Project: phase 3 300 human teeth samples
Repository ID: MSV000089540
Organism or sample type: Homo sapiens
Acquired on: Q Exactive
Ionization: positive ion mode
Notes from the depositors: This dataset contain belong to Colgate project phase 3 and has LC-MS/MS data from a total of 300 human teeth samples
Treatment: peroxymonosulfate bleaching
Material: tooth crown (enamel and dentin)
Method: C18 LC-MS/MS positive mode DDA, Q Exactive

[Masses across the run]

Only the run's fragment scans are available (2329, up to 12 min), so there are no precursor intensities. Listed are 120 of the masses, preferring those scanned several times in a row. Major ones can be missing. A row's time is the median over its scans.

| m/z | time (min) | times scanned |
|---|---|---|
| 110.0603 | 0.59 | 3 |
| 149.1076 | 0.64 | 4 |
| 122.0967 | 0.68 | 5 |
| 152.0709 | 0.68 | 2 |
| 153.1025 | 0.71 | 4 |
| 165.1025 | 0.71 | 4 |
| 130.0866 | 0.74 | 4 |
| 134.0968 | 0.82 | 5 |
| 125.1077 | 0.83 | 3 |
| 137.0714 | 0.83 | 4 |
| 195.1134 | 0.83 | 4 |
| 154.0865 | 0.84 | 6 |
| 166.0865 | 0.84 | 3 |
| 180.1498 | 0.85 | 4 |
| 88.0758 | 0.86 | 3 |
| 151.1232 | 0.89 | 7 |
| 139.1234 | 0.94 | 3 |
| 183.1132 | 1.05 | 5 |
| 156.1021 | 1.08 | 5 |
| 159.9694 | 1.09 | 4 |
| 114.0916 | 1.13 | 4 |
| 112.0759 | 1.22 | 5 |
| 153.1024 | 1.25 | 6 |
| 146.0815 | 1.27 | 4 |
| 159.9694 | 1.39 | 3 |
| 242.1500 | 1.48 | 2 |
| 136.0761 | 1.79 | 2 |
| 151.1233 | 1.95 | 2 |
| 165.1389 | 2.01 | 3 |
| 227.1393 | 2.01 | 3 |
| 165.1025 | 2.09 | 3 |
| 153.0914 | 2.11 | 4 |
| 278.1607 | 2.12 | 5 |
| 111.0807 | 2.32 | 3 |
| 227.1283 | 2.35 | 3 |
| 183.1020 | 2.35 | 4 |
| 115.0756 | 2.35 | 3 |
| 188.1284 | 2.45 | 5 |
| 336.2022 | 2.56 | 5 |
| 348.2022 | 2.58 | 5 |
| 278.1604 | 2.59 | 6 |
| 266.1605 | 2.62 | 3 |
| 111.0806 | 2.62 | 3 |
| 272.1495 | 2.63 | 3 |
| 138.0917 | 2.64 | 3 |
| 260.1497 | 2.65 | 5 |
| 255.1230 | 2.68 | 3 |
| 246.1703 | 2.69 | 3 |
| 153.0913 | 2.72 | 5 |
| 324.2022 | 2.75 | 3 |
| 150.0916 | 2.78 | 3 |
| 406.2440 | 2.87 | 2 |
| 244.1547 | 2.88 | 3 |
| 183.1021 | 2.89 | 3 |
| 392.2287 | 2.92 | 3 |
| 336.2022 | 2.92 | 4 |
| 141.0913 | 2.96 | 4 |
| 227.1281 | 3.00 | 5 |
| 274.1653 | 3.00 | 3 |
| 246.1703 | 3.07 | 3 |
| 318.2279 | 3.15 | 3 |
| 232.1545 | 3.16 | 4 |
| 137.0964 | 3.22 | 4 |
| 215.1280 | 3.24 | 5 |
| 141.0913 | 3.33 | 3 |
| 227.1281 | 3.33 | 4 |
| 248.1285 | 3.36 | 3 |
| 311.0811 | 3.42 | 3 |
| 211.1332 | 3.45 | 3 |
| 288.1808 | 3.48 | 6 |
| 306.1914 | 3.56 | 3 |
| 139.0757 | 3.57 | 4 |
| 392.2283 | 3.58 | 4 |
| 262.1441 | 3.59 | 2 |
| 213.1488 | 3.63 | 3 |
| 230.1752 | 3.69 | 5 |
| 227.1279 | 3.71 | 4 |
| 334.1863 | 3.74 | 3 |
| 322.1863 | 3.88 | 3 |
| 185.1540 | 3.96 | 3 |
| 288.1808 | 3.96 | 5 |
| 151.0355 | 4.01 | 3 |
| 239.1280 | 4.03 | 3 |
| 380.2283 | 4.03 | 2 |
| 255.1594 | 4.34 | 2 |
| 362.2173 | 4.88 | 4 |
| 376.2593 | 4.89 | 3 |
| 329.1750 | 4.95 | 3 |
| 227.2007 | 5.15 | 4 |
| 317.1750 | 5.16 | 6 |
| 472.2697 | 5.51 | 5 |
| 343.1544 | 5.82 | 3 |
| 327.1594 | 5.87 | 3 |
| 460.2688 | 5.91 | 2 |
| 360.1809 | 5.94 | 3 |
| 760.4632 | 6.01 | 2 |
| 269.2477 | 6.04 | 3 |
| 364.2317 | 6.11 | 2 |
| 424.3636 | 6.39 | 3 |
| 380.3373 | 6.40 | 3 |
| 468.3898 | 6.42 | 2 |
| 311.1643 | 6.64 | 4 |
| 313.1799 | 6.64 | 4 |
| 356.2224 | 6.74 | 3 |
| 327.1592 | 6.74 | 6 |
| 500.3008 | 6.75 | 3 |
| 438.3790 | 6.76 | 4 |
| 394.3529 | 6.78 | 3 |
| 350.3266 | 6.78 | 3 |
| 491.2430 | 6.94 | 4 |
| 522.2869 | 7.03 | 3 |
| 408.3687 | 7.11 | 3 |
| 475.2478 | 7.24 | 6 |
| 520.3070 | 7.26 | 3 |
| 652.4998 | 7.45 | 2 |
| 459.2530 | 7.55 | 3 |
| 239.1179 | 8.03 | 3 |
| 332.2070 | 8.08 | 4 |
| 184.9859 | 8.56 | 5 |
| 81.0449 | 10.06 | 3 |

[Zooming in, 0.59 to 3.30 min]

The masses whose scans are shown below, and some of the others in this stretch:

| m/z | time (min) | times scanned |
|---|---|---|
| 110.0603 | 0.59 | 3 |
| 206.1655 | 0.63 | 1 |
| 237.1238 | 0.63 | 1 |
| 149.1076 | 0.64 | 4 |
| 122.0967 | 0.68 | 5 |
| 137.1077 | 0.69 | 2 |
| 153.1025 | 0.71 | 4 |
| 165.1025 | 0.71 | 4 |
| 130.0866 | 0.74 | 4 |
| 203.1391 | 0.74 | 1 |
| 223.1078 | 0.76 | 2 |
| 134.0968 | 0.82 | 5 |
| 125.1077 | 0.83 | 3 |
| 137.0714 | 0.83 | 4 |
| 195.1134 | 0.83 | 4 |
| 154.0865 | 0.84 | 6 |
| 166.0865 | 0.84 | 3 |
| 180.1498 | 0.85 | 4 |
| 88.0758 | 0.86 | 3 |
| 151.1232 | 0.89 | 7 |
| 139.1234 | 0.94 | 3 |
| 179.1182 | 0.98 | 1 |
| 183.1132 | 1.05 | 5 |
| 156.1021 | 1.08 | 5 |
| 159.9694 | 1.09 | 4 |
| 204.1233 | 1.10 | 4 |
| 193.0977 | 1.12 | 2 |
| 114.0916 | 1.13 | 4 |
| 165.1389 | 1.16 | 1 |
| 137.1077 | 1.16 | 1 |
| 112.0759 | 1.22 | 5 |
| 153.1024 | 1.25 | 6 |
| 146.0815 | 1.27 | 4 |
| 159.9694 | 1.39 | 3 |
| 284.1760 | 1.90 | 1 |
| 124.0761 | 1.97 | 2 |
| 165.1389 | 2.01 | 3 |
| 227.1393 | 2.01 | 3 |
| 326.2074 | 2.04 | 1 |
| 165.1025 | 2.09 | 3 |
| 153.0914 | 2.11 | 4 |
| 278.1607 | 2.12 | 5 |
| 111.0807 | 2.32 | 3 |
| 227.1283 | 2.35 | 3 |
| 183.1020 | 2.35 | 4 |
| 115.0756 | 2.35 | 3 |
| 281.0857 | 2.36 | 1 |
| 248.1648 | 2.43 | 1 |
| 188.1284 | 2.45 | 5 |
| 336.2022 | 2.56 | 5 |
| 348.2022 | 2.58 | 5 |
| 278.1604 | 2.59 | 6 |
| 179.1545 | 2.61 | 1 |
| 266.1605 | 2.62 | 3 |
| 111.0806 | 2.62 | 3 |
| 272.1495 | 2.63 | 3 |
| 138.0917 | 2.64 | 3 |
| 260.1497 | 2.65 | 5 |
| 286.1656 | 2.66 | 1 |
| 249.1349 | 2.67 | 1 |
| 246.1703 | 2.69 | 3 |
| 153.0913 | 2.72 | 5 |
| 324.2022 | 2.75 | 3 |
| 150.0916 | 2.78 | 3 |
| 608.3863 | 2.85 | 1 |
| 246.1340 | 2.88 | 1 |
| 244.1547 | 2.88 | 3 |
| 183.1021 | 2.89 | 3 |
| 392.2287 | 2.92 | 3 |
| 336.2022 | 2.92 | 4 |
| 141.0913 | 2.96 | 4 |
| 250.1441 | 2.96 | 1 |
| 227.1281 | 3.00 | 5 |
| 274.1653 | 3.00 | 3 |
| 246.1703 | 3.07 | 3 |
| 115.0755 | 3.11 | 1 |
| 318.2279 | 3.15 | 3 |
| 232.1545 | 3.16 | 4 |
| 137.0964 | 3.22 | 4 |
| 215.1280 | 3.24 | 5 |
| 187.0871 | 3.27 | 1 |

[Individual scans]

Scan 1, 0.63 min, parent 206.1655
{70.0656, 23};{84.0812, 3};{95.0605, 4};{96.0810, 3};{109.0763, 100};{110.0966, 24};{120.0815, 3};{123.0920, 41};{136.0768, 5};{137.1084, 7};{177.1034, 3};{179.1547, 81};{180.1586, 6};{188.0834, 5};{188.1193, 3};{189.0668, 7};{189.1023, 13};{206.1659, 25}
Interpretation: Ion formula C12H20N3+; adduct and structure open.
Fragment ions: 206.1659 C12H20N3+ precursor; 179.1547 C11H19N2+ (loss of HCN); 137.1084 C8H13N2+ (loss of C4H7N); 110.0966 C7H12N+ (loss of C5H8N2); 109.0763 C6H9N2+ (loss of C6H11N); 70.0656 C4H8N+ (loss of C8H12N2)

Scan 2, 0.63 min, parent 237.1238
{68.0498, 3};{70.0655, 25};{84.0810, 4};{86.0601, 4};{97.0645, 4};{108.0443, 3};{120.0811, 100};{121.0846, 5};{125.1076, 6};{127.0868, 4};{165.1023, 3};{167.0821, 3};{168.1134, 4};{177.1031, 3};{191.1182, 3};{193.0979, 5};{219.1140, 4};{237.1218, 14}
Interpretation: Ion C12H17N2O3+, likely [M+H]+ of C12H16N2O3; structure open.
Fragment ions: 237.1218 C12H17N2O3+ precursor; 193.0979 C10H13N2O2+ (loss of C2H4O); 127.0868 C6H11N2O+ (loss of C6H6O2); 125.1076 C7H13N2+ (loss of C5H4O3); 120.0811 C8H10N+ (loss of C4H7NO3); 97.0645 C6H9O+ (loss of C6H8N2O2); 70.0655 C4H8N+ (loss of C8H9NO3)

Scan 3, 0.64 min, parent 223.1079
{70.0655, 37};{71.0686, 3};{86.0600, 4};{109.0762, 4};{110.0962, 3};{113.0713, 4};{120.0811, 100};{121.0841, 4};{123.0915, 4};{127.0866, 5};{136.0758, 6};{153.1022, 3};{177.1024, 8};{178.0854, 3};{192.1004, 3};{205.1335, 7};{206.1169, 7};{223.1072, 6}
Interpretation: Ion C11H15N2O3+, likely [M+H]+ of C11H14N2O3; structure open. Class: Carboxylic acids and derivatives.
Fragment ions: 223.1072 C11H15N2O3+ precursor; 177.1024 C10H13N2O+ (loss of CH2O2); 136.0758 C8H10NO+ (loss of C3H5NO2); 127.0866 C6H11N2O+ (loss of C5H4O2); 120.0811 C8H10N+ (loss of C3H5NO3); 70.0655 C4H8N+ (loss of C7H7NO3)

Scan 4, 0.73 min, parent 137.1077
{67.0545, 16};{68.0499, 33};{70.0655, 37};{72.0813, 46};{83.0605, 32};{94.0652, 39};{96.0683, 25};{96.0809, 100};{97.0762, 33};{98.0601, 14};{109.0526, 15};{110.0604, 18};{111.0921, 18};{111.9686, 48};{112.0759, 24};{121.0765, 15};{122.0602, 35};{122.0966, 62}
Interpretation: Ion formula C8H13N2+; adduct and structure open.
Fragment ions: 121.0765 C7H9N2+ (loss of CH4); 111.0921 C6H11N2+ (loss of C2H2); 97.0762 C5H9N2+ (loss of C3H4); 96.0809 C6H10N+ (loss of C2H3N); 94.0652 C6H8N+ (loss of C2H5N); 83.0605 C4H7N2+ (loss of C4H6); 72.0813 C4H10N+ (loss of C4H3N); 70.0655 C4H8N+ (loss of C4H5N); 68.0499 C4H6N+ (loss of C4H7N); 67.0545 C5H7+ (loss of C3H6N2)

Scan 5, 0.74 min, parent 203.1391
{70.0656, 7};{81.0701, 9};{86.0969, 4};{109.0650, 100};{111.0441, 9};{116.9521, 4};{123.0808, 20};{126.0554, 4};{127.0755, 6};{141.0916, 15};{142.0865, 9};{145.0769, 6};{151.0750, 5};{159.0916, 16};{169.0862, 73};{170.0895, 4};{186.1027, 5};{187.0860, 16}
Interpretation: Ion formula probably C9H19N2O3+.
Fragment ions: 142.0865 C7H12NO2+ (loss of C2H7NO); 141.0916 C8H13O2+ (loss of CH6N2O); 127.0755 C7H11O2+ (loss of C2H8N2O); 111.0441 C6H7O2+; 109.0650 C7H9O+; 86.0969 C5H12N+ (loss of C4H7NO3); 81.0701 C6H9+ (loss of C3H10N2O3); 70.0656 C4H8N+ (loss of C5H11NO3)

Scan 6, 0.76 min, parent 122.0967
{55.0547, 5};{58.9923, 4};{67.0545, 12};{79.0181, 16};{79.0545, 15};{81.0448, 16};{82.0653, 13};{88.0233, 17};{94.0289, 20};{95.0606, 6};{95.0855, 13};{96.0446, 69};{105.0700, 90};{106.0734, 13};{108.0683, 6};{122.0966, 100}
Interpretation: Ion formula C8H12N+; adduct and structure open.

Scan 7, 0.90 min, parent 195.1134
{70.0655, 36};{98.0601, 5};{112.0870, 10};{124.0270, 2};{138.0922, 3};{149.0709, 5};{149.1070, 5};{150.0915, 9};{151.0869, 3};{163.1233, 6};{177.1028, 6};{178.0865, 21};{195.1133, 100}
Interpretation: Ion C10H15N2O2+, likely [M+H]+ of C10H14N2O2; structure open.
Fragment ions: 195.1133 C10H15N2O2+ precursor; 178.0865 C10H12NO2+ (loss of NH3); 177.1028 C10H13N2O+ (loss of H2O); 151.0869 C8H11N2O+ (loss of C2H4O); 150.0915 C9H12NO+ (loss of CH3NO); 149.1070 C9H13N2+ (loss of CH2O2); 149.0709 C8H9N2O+ (loss of C2H6O); 138.0922 C8H12NO+ (loss of C2H3NO); 98.0601 C5H8NO+ (loss of C5H7NO); 70.0655 C4H8N+ (loss of C6H7NO2)
Possible structures for C10H14N2O2 [M+H]+ (probability): 47% O=C1C2CCCN2C(=O)C2CCCN12; 4% C=CCC1NC(=O)C2CCCN2C1=O; 3% O=C1NC2(CCC2)C(=O)N2CCCC12; 46% not listed

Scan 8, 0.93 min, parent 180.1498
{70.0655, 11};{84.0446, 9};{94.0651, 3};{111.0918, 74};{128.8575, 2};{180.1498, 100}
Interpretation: Ion formula C10H18N3+; adduct and structure open.
Fragment ions: 180.1498 C10H18N3+ precursor; 111.0918 C6H11N2+ (loss of C4H7N); 94.0651 C6H8N+ (loss of C4H10N2); 70.0655 C4H8N+ (loss of C6H10N2)

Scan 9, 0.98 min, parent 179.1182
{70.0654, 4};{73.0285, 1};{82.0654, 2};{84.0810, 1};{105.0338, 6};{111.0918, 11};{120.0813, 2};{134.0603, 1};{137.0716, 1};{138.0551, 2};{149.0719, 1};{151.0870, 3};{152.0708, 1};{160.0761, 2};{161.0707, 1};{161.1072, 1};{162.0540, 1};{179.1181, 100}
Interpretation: Ion formula C10H15N2O+; adduct and structure open.
Fragment ions: 179.1181 C10H15N2O+ precursor; 161.1072 C10H13N2+ (loss of H2O); 151.0870 C8H11N2O+ (loss of C2H4); 149.0719 C8H9N2O+ (loss of C2H6); 137.0716 C7H9N2O+ (loss of C3H6); 134.0603 C8H8NO+ (loss of C2H7N); 120.0813 C8H10N+ (loss of C2H5NO); 111.0918 C6H11N2+ (loss of C4H4O); 105.0338 C7H5O+ (loss of C3H10N2); 84.0810 C5H10N+ (loss of C5H5NO); 82.0654 C5H8N+ (loss of C5H7NO); 70.0654 C4H8N+ (loss of C6H7NO)

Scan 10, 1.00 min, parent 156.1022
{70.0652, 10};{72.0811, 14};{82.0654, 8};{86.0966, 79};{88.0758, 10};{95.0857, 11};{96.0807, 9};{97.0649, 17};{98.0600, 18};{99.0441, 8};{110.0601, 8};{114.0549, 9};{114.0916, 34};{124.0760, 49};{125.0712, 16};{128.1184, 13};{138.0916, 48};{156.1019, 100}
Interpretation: Ion formula C8H14NO2+; adduct and structure open.
Fragment ions: 156.1019 C8H14NO2+ precursor; 138.0916 C8H12NO+ (loss of H2O); 124.0760 C7H10NO+ (loss of CH4O); 114.0916 C6H12NO+ (loss of C2H2O); 114.0549 C5H8NO2+ (loss of C3H6); 110.0601 C6H8NO+ (loss of C2H6O); 99.0441 C5H7O2+ (loss of C3H7N); 98.0600 C5H8NO+ (loss of C3H6O); 97.0649 C6H9O+ (loss of C2H5NO); 96.0807 C6H10N+ (loss of C2H4O2); 95.0857 C7H11+ (loss of CH3NO2); 88.0758 C4H10NO+ (loss of C4H4O); 86.0966 C5H12N+ (loss of C3H2O2); 82.0654 C5H8N+ (loss of C3H6O2); 72.0811 C4H10N+ (loss of C4H4O2); 70.0652 C4H8N+ (loss of C4H6O2)

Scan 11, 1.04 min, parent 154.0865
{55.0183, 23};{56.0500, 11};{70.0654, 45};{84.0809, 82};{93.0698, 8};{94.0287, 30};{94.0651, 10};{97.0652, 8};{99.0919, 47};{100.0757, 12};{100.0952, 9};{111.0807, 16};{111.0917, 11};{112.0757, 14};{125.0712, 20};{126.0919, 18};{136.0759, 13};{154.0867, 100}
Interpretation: Ion formula C8H12NO2+; adduct and structure open.
Fragment ions: 154.0867 C8H12NO2+ precursor; 136.0759 C8H10NO+ (loss of H2O); 126.0919 C7H12NO+ (loss of CO); 112.0757 C6H10NO+ (loss of C2H2O); 111.0807 C7H11O+ (loss of HNCO); 100.0757 C5H10NO+ (loss of C3H2O); 97.0652 C6H9O+ (loss of C2H3NO); 94.0651 C6H8N+ (loss of C2H4O2); 94.0287 C5H4NO+ (loss of C3H8O); 93.0698 C7H9+ (loss of CH3NO2); 84.0809 C5H10N+ (loss of C3H2O2); 70.0654 C4H8N+ (loss of C4H4O2); 56.0500 C3H6N+ (loss of C5H6O2); 55.0183 C3H3O+ (loss of C5H9NO)

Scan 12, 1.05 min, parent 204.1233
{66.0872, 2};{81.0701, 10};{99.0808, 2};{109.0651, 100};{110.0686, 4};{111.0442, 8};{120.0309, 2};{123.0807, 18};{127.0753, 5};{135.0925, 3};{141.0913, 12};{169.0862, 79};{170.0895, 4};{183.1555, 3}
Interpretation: Ion C9H18NO4+, likely [M+NH4]+ of C9H14O4; structure open. Class: Lactones.
Fragment ions: 169.0862 C9H13O3+ (loss of H2O + NH3); 141.0913 C8H13O2+ (loss of CH5NO2); 127.0753 C7H11O2+ (loss of C2H7NO2); 111.0442 C6H7O2+; 109.0651 C7H9O+; 81.0701 C6H9+ (loss of C3H9NO4)
Possible structures for C9H14O4 [M+NH4]+ (probability): 6% 3-(2,2-dimethyl-5-oxooxolan-3-yl)propanoic acid, CC1(C)OC(=O)CC1CCC(=O)O; 4% 3-hydroxy-5,5-dimethyl-3-(2-oxopropyl)oxolan-2-one, CC(=O)CC1(O)CC(C)(C)OC1=O; 90% not listed

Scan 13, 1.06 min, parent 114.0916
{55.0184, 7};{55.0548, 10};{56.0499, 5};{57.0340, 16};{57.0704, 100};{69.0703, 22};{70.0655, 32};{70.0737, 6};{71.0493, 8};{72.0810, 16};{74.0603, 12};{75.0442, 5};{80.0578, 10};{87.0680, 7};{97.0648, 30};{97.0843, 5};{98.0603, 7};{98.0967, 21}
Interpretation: Ion formula C6H12NO+; adduct and structure open.
Fragment ions: 98.0603 C5H8NO+ (loss of CH4); 97.0648 C6H9O+ (loss of NH3); 74.0603 C3H8NO+ (loss of C3H4); 72.0810 C4H10N+ (loss of C2H2O); 71.0493 C4H7O+ (loss of C2H5N); 70.0655 C4H8N+ (loss of C2H4O); 69.0703 C5H9+ (loss of CH3NO); 57.0704 C4H9+ (loss of C2H3NO); 57.0340 C3H5O+ (loss of C3H7N); 56.0499 C3H6N+ (loss of C3H6O); 55.0548 C4H7+ (loss of C2H5NO); 55.0184 C3H3O+ (loss of C3H9N)

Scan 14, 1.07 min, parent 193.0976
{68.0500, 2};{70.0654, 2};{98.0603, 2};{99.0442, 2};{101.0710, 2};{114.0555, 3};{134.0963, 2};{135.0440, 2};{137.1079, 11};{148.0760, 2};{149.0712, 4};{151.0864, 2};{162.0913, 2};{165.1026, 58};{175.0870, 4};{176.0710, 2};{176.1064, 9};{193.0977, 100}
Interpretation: Ion formula probably C10H13N2O2+.
Fragment ions: 193.0977 C10H13N2O2+ precursor; 176.0710 C10H10NO2+ (loss of NH3); 175.0870 C10H11N2O+ (loss of H2O); 165.1026 C9H13N2O+ (loss of CO); 149.0712 C8H9N2O+ (loss of C2H4O); 137.1079 C8H13N2+ (loss of C2O2); 114.0555 C5H8NO2+ (loss of C5H5N); 70.0654 C4H8N+ (loss of C6H5NO2); 68.0500 C4H6N+ (loss of C6H7NO2)
Possible structures (probability): 13% O=C1C2CCCN2C(=O)C2=CCCN12 as [M+H]+ (in silico); 4% Pelopurin A, O=C1C2CCCN2C(=O)C2(O)CCCN12 as [M+H-H2O]+; 83% not listed

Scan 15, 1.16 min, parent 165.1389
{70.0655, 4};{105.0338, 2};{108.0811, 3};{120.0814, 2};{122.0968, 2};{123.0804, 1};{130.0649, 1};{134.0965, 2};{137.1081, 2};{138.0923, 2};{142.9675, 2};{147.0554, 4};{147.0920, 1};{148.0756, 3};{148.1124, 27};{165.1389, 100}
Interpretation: Ion formula C10H17N2+; adduct and structure open.
Fragment ions: 165.1389 C10H17N2+ precursor; 148.1124 C10H14N+ (loss of NH3); 137.1081 C8H13N2+ (loss of C2H4); 134.0965 C9H12N+ (loss of CH5N); 122.0968 C8H12N+ (loss of C2H5N); 120.0814 C8H10N+ (loss of C2H7N); 108.0811 C7H10N+ (loss of C3H7N); 70.0655 C4H8N+ (loss of C6H9N)

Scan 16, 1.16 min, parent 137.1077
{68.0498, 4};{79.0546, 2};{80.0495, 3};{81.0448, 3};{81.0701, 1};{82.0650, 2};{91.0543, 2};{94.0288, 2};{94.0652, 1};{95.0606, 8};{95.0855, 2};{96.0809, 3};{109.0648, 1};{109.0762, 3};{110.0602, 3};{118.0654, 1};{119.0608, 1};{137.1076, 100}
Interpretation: Ion formula C8H13N2+; adduct and structure open.
Fragment ions: 137.1076 C8H13N2+ precursor; 109.0762 C6H9N2+ (loss of C2H4); 96.0809 C6H10N+ (loss of C2H3N); 95.0855 C7H11+ (loss of CH2N2); 95.0606 C5H7N2+ (loss of C3H6); 94.0652 C6H8N+ (loss of C2H5N); 91.0543 C7H7+ (loss of CH6N2); 82.0650 C5H8N+ (loss of C3H5N); 81.0701 C6H9+ (loss of C2H4N2); 81.0448 C4H5N2+ (loss of C4H8); 80.0495 C5H6N+ (loss of C3H7N); 79.0546 C6H7+ (loss of C2H6N2); 68.0498 C4H6N+ (loss of C4H7N)

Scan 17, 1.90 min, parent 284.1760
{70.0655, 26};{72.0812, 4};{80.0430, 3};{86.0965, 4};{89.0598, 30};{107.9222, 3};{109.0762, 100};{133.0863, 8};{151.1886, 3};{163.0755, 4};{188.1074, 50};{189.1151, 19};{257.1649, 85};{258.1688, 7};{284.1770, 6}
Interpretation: Ion formula C17H22N3O+; adduct and structure open.
Fragment ions: 284.1770 C17H22N3O+ precursor; 257.1649 C16H21N2O+ (loss of HCN); 189.1151 C12H15NO+•; 188.1074 C12H14NO+ (loss of C5H8N2); 109.0762 C6H9N2+ (loss of C11H13NO); 72.0812 C4H10N+; 70.0655 C4H8N+

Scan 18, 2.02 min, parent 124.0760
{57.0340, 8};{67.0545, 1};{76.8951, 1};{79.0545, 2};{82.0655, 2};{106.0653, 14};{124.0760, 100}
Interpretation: Ion formula C7H10NO+; adduct and structure open.
Fragment ions: 124.0760 C7H10NO+ precursor; 106.0653 C7H8N+ (loss of H2O); 82.0655 C5H8N+ (loss of C2H2O); 79.0545 C6H7+ (loss of CH3NO); 67.0545 C5H7+ (loss of C2H3NO); 57.0340 C3H5O+ (loss of C4H5N)

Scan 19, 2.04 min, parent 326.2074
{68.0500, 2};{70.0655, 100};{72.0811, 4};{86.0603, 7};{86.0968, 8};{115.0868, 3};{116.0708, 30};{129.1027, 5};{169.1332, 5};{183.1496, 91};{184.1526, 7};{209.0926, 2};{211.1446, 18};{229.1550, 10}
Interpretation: Ion C16H28N3O4+, likely [M+H]+ of C16H27N3O4; structure open. Class: Carboxylic acids and derivatives.
Fragment ions: 229.1550 C11H21N2O3+ (loss of C5H7NO); 211.1446 C11H19N2O2+ (loss of C5H9NO2); 183.1496 C10H19N2O+ (loss of C6H9NO3); 169.1332 C9H17N2O+ (loss of C7H11NO3); 129.1027 C6H13N2O+ (loss of C10H15NO3); 116.0708 C5H10NO2+; 86.0968 C5H12N+; 86.0603 C4H8NO+; 72.0811 C4H10N+; 70.0655 C4H8N+
Possible structures for C16H27N3O4 [M+H]+ (probability): 21% Pro-Leu-Pro, CC(C)CC(NC(=O)C1CCCN1)C(=O)N1CCCC1C(=O)O; 18% Pro-Ile-Pro, CCC(C)C(NC(=O)C1CCCN1)C(=O)N1CCCC1C(=O)O; 61% not listed

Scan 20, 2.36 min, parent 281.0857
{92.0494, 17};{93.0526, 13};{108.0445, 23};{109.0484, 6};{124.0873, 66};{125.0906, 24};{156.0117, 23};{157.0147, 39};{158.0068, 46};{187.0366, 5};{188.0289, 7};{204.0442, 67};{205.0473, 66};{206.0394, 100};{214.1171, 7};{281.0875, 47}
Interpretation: Fragments with one fitting formula: 124.0873 C6H10N3+. Formula: undetermined. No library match.

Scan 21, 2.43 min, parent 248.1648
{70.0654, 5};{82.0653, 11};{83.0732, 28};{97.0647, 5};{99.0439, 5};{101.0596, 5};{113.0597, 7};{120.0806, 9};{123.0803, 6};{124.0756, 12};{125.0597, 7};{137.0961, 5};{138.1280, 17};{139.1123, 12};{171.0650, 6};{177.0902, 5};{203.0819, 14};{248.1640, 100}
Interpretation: Ion formula C15H22NO2+; adduct and structure open.
Fragment ions: 248.1640 C15H22NO2+ precursor; 139.1123 C9H15O+ (loss of C6H7NO); 138.1280 C9H16N+ (loss of C6H6O2); 137.0961 C9H13O+ (loss of C6H9NO); 125.0597 C7H9O2+ (loss of C8H13N); 124.0756 C7H10NO+ (loss of C8H12O); 120.0806 C8H10N+ (loss of C7H12O2); 113.0597 C6H9O2+ (loss of C9H13N); 101.0596 C5H9O2+ (loss of C10H13N); 99.0439 C5H7O2+ (loss of C10H15N); 97.0647 C6H9O+ (loss of C9H13NO); 82.0653 C5H8N+ (loss of C10H14O2); 70.0654 C4H8N+ (loss of C11H14O2)

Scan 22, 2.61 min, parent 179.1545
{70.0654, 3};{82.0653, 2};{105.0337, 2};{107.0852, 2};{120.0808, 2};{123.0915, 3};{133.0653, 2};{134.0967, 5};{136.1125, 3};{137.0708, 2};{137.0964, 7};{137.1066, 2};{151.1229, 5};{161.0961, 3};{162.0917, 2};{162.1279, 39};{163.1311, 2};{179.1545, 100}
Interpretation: Ion C11H19N2+, likely [M+H]+ of C11H18N2; structure open.
Fragment ions: 179.1545 C11H19N2+ precursor; 162.1279 C11H16N+ (loss of NH3); 151.1229 C9H15N2+ (loss of C2H4); 136.1125 C9H14N+ (loss of C2H5N); 134.0967 C9H12N+ (loss of C2H7N); 120.0808 C8H10N+ (loss of C3H9N); 107.0852 C8H11+ (loss of C3H8N2); 82.0653 C5H8N+ (loss of C6H11N); 70.0654 C4H8N+ (loss of C7H11N)

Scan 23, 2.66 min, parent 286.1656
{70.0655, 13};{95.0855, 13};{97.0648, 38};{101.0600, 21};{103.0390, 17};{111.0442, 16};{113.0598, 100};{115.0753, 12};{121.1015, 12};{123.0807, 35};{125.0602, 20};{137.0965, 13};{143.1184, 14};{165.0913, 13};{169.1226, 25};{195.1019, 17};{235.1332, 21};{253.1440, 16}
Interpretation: Ion formula probably C14H24NO5+.
Fragment ions: 195.1019 C11H15O3+ (loss of C3H9NO2); 169.1226 C10H17O2+ (loss of C4H7NO3); 165.0913 C10H13O2+ (loss of C4H11NO3); 137.0965 C9H13O+ (loss of C5H11NO4); 125.0602 C7H9O2+ (loss of C7H15NO3); 121.1015 C9H13+ (loss of C5H11NO5); 115.0753 C6H11O2+ (loss of C8H13NO3); 113.0598 C6H9O2+ (loss of C8H15NO3); 111.0442 C6H7O2+ (loss of C8H17NO3); 103.0390 C4H7O3+ (loss of C10H17NO2); 101.0600 C5H9O2+ (loss of C9H15NO3); 97.0648 C6H9O+ (loss of C8H15NO4); 95.0855 C7H11+ (loss of C7H13NO5)

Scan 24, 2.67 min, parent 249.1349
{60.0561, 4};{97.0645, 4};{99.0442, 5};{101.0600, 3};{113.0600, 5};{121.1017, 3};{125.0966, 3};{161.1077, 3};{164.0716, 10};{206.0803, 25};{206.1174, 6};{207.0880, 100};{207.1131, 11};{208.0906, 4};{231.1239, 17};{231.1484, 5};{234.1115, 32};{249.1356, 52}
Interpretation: Ion C12H17N4O2+, likely [M+H]+ of C12H16N4O2; structure open.
Fragment ions: 249.1356 C12H17N4O2+ precursor; 234.1115 C11H14N4O2+•; 231.1239 C12H15N4O+ (loss of H2O); 207.1131 C11H15N2O2+ (loss of CH2N2); 207.0880 C9H11N4O2+ (loss of C3H6); 206.0803 C9H10N4O2+•; 164.0716 C9H10NO2+ (loss of C3H7N3); 113.0600 C6H9O2+ (loss of C6H8N4); 99.0442 C5H7O2+ (loss of C7H10N4); 97.0645 C6H9O+ (loss of C6H8N4O)

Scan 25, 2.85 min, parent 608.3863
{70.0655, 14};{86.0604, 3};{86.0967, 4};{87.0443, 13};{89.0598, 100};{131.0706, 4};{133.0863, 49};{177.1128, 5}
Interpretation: Ion formula C26H58NO14+; adduct and structure open. Class: Organooxygen compounds.
Fragment ions: 177.1128 C8H17O4+; 133.0863 C6H13O3+; 131.0706 C6H11O3+; 89.0598 C4H9O2+; 87.0443 C4H7O2+

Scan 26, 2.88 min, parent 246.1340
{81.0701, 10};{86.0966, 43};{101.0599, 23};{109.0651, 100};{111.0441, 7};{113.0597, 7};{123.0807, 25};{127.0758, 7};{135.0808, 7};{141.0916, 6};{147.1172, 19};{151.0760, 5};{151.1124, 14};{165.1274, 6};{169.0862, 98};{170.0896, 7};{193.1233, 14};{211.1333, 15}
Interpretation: Ion formula C11H20NO5+; adduct and structure open.
Fragment ions: 169.0862 C9H13O3+ (loss of C2H7NO2); 151.1124 C10H15O+ (loss of CH5NO4); 151.0760 C9H11O2+; 141.0916 C8H13O2+ (loss of C3H7NO3); 135.0808 C9H11O+; 127.0758 C7H11O2+ (loss of C4H9NO3); 113.0597 C6H9O2+ (loss of C5H11NO3); 111.0441 C6H7O2+ (loss of C5H13NO3); 109.0651 C7H9O+ (loss of C4H11NO4); 101.0599 C5H9O2+ (loss of C6H11NO3); 81.0701 C6H9+ (loss of C5H11NO5)

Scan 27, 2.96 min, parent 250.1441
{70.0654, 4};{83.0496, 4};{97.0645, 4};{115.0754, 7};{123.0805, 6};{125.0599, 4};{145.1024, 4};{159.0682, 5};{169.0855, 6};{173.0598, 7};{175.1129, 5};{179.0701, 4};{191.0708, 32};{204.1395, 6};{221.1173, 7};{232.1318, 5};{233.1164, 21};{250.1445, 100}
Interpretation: Ion formula C14H20NO3+; adduct and structure open.
Fragment ions: 250.1445 C14H20NO3+ precursor; 221.1173 C13H17O3+ (loss of CH3N); 204.1395 C13H18NO+ (loss of CH2O2); 191.0708 C11H11O3+ (loss of C3H9N); 179.0701 C10H11O3+ (loss of C4H9N); 175.1129 C12H15O+ (loss of C2H5NO2); 173.0598 C11H9O2+; 169.0855 C9H13O3+ (loss of C5H7N); 159.0682 C10H9NO+•; 145.1024 C11H13+ (loss of C3H7NO3); 125.0599 C7H9O2+ (loss of C7H11NO); 115.0754 C6H11O2+ (loss of C8H9NO); 97.0645 C6H9O+ (loss of C8H11NO2); 83.0496 C5H7O+ (loss of C9H13NO2); 70.0654 C4H8N+ (loss of C10H12O3)

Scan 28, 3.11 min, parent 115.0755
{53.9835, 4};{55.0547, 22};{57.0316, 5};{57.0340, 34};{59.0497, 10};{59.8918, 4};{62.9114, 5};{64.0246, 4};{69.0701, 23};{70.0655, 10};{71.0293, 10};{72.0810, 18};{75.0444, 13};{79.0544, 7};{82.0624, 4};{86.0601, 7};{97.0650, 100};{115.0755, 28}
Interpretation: Losses from the precursor: H2O to 97.0650, CH2O2 to 69.0701, C2H4O2 to 55.0547. Fragments with one fitting formula: 97.0650 C6H9O+, 86.0601 C4H8NO+, 75.0444 C3H7O2+, 70.0655 C4H8N+, 69.0701 C5H9+, 59.0497 C3H7O+, 57.0340 C3H5O+, 55.0547 C4H7+. Formula: undetermined. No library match.

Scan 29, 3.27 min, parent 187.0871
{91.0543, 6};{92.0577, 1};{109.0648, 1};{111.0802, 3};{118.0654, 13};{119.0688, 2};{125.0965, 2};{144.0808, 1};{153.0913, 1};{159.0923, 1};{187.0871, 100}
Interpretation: Ion formula probably C11H11N2O+.
Fragment ions: 187.0871 C11H11N2O+ precursor; 159.0923 C10H11N2+ (loss of CO); 144.0808 C10H10N+ (loss of HNCO); 118.0654 C8H8N+ (loss of C3H3NO); 109.0648 C7H9O+ (loss of C4H2N2); 91.0543 C7H7+ (loss of C4H4N2O)

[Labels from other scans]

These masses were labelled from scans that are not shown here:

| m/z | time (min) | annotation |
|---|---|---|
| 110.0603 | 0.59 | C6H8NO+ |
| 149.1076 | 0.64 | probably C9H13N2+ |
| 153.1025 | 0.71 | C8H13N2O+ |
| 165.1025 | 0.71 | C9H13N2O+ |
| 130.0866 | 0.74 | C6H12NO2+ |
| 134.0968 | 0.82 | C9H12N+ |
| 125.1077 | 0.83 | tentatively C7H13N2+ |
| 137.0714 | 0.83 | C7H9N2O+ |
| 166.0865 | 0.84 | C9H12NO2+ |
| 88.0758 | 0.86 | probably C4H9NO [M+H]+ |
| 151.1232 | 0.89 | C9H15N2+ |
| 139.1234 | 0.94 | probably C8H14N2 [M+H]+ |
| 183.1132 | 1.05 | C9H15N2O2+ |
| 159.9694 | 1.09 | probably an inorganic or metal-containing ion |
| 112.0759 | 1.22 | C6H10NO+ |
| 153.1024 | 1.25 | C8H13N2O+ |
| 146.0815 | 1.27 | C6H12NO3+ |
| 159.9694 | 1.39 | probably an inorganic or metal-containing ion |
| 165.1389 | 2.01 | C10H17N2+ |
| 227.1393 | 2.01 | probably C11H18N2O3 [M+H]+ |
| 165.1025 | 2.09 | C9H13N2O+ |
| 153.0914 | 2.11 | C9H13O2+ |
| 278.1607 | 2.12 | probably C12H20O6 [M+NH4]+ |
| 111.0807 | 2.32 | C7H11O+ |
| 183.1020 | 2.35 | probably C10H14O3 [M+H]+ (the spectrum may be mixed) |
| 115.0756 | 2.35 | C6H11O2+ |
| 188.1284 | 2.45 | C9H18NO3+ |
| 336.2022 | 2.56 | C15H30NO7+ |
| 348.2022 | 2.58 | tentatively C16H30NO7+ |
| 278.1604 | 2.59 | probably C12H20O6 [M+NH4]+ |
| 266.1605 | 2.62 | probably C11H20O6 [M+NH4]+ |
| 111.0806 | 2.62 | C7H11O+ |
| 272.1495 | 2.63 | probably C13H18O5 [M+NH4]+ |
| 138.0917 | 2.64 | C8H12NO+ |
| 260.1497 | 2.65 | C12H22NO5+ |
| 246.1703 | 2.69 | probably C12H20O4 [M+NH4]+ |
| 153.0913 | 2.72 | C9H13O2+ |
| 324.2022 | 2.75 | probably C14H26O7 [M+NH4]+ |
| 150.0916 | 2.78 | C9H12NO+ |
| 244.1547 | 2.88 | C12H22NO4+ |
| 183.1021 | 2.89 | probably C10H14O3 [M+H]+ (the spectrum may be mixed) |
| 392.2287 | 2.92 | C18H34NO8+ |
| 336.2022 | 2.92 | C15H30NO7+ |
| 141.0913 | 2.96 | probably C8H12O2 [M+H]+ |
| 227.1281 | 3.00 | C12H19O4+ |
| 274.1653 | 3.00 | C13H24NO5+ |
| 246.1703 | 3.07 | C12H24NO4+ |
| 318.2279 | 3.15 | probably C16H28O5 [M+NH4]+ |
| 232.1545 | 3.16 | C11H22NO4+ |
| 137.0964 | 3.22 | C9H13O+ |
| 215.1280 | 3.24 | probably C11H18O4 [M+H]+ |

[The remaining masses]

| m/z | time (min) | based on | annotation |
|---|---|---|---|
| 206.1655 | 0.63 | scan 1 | C12H20N3+ |
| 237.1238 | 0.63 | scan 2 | probably C12H16N2O3 [M+H]+ |
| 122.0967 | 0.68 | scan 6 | probably C8H12N+ |
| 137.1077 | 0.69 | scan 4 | C8H13N2+ |
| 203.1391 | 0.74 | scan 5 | tentatively C9H19N2O3+ |
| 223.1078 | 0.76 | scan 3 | probably C11H14N2O3 [M+H]+ |
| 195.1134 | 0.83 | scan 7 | probably C10H14N2O2 [M+H]+ |
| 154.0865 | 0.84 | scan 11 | C8H12NO2+ |
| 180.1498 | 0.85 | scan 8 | C10H18N3+ |
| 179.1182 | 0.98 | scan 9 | C10H15N2O+ |
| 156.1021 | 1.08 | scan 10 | C8H14NO2+ |
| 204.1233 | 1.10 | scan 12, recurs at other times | probably C9H14O4 [M+NH4]+ (perhaps background, or a peak's tail) |
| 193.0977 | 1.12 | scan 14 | tentatively C10H13N2O2+ |
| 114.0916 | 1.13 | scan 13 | C6H12NO+ |
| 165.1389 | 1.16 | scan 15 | C10H17N2+ |
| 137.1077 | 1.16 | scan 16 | C8H13N2+ |
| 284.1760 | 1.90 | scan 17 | C17H22N3O+ |
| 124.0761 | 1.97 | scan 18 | C7H10NO+ |
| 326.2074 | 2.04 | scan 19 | probably C16H27N3O4 [M+H]+ |
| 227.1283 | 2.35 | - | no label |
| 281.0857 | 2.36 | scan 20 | no label |
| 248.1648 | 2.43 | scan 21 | C15H22NO2+ |
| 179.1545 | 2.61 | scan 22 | probably C11H18N2 [M+H]+ |
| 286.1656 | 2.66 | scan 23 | tentatively C14H24NO5+ |
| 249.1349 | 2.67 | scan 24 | probably C12H16N4O2 [M+H]+ |
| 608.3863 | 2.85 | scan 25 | C26H58NO14+ |
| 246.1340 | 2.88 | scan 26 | C11H20NO5+ |
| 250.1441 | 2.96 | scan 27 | C14H20NO3+ |
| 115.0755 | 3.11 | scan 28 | no label |
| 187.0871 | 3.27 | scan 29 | tentatively C11H11N2O+ |